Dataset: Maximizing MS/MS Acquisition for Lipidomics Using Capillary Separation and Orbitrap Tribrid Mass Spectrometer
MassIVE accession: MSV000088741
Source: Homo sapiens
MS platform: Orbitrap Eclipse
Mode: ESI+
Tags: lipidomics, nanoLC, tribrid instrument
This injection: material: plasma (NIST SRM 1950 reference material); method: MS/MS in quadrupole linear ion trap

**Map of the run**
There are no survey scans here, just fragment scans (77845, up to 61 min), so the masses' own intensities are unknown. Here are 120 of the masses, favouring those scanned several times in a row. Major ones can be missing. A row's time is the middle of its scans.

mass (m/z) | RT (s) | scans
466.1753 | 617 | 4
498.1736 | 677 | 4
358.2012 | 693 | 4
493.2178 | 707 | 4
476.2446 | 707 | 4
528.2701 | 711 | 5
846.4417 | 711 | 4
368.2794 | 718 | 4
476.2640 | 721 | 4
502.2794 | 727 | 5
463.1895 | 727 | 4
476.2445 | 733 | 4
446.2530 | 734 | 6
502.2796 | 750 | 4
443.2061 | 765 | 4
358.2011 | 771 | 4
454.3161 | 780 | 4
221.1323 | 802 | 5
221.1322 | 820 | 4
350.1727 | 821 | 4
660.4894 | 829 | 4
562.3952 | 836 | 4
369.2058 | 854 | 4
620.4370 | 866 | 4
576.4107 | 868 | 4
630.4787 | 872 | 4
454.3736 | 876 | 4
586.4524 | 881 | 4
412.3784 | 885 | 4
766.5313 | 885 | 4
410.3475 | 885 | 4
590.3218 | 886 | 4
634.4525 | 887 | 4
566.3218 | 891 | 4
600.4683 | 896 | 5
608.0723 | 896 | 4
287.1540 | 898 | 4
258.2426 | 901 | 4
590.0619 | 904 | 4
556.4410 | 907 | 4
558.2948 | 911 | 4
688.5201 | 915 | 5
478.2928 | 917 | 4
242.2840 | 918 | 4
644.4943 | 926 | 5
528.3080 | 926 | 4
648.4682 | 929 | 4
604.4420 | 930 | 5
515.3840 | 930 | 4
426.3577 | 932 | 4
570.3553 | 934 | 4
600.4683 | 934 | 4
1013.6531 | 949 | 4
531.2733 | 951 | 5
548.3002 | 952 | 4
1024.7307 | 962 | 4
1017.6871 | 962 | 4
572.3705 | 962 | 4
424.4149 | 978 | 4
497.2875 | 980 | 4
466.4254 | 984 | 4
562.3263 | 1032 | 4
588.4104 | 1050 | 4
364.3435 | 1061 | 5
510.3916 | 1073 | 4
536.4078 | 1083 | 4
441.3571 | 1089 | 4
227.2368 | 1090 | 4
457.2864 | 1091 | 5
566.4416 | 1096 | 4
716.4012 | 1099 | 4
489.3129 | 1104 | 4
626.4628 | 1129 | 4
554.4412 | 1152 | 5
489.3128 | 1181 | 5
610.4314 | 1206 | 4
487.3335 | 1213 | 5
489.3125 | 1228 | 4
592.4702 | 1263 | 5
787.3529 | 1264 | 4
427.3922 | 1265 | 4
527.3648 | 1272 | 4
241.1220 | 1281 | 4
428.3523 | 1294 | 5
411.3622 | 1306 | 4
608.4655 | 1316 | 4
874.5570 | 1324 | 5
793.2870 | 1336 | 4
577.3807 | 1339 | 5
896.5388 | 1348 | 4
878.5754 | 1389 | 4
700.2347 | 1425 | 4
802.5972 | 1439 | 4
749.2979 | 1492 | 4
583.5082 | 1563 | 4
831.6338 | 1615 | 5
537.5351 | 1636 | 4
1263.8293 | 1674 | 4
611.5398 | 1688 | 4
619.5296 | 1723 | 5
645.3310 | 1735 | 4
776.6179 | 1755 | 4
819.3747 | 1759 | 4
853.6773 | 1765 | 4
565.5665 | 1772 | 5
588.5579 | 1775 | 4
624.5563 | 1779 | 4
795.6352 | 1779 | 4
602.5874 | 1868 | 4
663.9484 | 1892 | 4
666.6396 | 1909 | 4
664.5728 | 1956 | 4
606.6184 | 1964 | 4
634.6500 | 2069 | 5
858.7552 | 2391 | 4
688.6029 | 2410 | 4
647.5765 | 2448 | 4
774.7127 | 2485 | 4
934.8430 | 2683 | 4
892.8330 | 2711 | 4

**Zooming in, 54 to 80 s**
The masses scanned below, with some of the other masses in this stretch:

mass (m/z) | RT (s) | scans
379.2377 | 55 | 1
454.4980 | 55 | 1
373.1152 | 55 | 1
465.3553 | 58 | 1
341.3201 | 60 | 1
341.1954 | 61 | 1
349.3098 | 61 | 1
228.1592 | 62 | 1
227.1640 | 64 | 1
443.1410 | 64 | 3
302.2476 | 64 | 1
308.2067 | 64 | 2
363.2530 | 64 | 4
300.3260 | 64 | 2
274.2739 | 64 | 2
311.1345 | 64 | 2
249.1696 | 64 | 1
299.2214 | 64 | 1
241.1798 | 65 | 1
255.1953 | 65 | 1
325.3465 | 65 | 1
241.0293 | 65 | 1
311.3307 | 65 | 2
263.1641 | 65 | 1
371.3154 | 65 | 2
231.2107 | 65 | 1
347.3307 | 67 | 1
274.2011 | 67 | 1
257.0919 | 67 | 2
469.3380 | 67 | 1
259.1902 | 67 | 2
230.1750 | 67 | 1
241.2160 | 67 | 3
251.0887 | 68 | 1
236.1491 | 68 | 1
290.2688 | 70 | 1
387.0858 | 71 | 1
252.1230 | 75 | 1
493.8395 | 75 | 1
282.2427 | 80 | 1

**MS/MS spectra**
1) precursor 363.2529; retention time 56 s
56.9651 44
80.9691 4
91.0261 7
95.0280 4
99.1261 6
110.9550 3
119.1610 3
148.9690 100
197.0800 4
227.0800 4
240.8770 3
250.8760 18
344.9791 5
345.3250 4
Tentative composition C22H35O4+. Some main peaks are unassigned, so the spectrum may be mixed.

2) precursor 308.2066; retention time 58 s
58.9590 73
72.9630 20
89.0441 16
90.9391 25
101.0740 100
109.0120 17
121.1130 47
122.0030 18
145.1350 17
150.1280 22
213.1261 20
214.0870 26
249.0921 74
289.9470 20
Not annotated.

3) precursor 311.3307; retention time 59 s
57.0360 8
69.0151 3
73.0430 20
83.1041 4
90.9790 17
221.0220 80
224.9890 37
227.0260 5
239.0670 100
Reads as siloxane background ion. A better scan would help confirm this. Estimated probability 0.93.

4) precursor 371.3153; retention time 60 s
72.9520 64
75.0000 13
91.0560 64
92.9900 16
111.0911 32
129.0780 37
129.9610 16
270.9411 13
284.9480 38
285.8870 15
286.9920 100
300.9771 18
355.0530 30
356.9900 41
Tentative composition C22H43O4+. A better scan would help confirm this. Some main peaks are unassigned, so the spectrum may be mixed.

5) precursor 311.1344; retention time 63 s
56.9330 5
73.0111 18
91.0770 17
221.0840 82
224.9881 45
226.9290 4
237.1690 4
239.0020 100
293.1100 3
Reads as siloxane background ion. A better scan would help confirm this. Estimated probability 0.93.

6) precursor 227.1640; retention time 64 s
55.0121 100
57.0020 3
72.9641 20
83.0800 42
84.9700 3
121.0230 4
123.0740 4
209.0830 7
Composition C13H23O3+; not identified further. A better scan would help confirm this. Some main peaks are unassigned, so the spectrum may be mixed.

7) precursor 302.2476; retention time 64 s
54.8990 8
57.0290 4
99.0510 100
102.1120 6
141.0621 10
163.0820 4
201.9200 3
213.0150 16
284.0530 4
Tentative composition C20H32NO+. Some main peaks are unassigned, so the spectrum may be mixed.

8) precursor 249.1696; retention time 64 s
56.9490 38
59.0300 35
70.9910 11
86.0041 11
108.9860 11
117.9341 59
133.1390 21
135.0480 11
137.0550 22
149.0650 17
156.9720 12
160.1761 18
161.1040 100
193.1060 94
Tentative composition C12H25O5+. The call may need more than this one scan. Some main peaks are unassigned, so the spectrum may be mixed.

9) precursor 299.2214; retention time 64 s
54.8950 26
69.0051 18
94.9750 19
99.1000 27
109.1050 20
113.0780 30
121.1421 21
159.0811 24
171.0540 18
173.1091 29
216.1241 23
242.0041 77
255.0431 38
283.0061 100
Unassigned.

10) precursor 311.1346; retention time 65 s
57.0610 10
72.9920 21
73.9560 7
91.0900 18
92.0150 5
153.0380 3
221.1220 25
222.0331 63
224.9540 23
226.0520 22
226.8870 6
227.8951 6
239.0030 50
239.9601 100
Reads as siloxane background ion. A better scan would help confirm this. Estimated probability 0.93.

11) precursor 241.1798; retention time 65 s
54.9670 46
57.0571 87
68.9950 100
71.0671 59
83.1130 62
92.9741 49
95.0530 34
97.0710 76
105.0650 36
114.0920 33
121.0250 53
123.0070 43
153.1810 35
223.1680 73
Tentative composition C14H25O3+. Some main peaks are unassigned, so the spectrum may be mixed.

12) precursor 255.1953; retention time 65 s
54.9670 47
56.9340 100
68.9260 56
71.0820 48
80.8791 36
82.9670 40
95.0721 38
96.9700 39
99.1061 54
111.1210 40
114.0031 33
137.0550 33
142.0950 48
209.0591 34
Tentative composition C15H27O3+. Another ion of the same compound would help confirm this. Some main peaks are unassigned, so the spectrum may be mixed.

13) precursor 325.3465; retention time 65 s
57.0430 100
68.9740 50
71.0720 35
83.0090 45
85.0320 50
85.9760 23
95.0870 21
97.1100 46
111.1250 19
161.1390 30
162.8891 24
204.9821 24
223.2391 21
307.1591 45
No annotation.

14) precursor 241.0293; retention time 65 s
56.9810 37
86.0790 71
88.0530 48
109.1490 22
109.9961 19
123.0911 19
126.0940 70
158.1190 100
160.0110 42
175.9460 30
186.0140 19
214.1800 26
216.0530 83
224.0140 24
Unassigned.

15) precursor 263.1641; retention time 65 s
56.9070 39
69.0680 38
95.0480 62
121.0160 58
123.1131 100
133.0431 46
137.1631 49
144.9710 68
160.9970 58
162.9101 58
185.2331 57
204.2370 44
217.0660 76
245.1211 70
Tentative composition C16H23O3+. Some main peaks are unassigned, so the spectrum may be mixed.

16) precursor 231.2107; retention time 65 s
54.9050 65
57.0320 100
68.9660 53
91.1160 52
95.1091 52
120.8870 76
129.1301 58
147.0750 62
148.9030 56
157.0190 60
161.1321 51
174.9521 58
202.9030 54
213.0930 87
Not annotated.

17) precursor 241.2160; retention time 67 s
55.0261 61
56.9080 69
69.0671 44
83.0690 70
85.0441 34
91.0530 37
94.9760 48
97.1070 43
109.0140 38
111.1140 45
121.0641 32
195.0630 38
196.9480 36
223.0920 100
Tentative composition C15H29O2+. Some main peaks are unassigned, so the spectrum may be mixed.

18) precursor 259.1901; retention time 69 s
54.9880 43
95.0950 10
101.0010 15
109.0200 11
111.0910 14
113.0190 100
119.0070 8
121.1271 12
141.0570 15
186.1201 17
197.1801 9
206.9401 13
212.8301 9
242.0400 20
Unassigned.

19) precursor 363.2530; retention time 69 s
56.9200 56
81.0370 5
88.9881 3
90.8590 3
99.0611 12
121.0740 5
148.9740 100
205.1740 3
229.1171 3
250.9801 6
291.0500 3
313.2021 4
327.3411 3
Tentative composition C22H35O4+. Some main peaks are unassigned, so the spectrum may be mixed.

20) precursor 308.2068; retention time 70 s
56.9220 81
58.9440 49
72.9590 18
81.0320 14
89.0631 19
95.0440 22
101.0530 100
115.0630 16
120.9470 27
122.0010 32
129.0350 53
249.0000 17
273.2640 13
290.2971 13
No confident match or formula.

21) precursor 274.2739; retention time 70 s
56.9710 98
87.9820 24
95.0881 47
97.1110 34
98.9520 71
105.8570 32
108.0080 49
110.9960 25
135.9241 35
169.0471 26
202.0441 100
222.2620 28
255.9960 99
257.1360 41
Tentative composition C16H36NO2+.

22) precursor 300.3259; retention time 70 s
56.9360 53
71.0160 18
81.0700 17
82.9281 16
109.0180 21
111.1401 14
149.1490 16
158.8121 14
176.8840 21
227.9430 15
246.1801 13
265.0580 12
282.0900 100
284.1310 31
No annotation.

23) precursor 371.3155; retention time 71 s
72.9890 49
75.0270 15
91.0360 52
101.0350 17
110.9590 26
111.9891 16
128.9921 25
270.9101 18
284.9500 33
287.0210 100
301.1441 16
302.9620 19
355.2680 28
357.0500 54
Tentative composition C22H43O4+. A better scan would help confirm this. Some main peaks are unassigned, so the spectrum may be mixed.

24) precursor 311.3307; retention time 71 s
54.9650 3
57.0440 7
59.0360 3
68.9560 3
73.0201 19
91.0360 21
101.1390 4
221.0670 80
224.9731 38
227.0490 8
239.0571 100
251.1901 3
Reads as siloxane background ion. A better scan would help confirm this. Estimated probability 0.93.

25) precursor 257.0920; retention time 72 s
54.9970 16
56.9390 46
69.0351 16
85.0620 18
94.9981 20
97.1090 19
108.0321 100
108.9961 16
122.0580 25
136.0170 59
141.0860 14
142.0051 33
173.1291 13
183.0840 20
Tentative composition C14H13N2O3+.

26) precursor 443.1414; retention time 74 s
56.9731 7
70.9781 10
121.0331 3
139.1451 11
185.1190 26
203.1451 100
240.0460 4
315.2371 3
No annotation.

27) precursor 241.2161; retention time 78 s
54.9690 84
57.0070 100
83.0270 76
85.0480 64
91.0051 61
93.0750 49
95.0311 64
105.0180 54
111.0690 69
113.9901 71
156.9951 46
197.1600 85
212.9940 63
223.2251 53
Tentative composition C15H29O2+. Some main peaks are unassigned, so the spectrum may be mixed.

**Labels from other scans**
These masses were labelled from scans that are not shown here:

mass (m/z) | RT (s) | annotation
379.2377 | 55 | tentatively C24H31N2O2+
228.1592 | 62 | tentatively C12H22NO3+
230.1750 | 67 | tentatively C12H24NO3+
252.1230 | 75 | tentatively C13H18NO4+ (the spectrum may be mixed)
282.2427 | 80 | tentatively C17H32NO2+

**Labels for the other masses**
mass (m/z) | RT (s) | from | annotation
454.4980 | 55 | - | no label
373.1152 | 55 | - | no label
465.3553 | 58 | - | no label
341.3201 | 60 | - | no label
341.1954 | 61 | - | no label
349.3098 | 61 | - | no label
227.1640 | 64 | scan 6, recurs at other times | probably C13H23O3+ (the spectrum may be mixed) (perhaps background, or a peak's tail)
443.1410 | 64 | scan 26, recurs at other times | no label (perhaps background, or a peak's tail)
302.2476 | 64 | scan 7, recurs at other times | tentatively C20H32NO+ (the spectrum may be mixed) (perhaps background, or a peak's tail)
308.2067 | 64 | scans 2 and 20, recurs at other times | no label (perhaps background, or a peak's tail)
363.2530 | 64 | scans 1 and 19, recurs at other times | tentatively C22H35O4+ (the spectrum may be mixed) (perhaps background, or a peak's tail)
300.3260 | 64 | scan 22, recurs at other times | no label (perhaps background, or a peak's tail)
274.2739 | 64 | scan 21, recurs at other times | tentatively C16H36NO2+ (perhaps background, or a peak's tail)
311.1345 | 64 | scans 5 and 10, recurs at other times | probably a siloxane background ion (perhaps background, or a peak's tail)
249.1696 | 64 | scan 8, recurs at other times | tentatively C12H25O5+ (the spectrum may be mixed) (perhaps background, or a peak's tail)
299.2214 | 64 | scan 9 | no label
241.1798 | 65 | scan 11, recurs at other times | tentatively C14H25O3+ (the spectrum may be mixed) (perhaps background, or a peak's tail)
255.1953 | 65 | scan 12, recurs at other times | tentatively C15H27O3+ (the spectrum may be mixed) (perhaps background, or a peak's tail)
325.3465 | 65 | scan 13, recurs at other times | no label (perhaps background, or a peak's tail)
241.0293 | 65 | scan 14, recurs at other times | no label (perhaps background, or a peak's tail)
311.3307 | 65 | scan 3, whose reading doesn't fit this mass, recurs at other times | no label (perhaps background, or a peak's tail)
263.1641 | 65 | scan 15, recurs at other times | tentatively C16H23O3+ (the spectrum may be mixed) (perhaps background, or a peak's tail)
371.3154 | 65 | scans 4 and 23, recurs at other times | tentatively C22H43O4+ (the spectrum may be mixed) (perhaps background, or a peak's tail)
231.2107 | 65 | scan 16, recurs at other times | no label (perhaps background, or a peak's tail)
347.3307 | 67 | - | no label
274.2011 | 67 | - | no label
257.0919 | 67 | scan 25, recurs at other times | tentatively C14H13N2O3+ (perhaps background, or a peak's tail)
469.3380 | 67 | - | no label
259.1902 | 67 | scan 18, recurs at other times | no label (perhaps background, or a peak's tail)
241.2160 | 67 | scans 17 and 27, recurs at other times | tentatively C15H29O2+ (the spectrum may be mixed) (perhaps background, or a peak's tail)
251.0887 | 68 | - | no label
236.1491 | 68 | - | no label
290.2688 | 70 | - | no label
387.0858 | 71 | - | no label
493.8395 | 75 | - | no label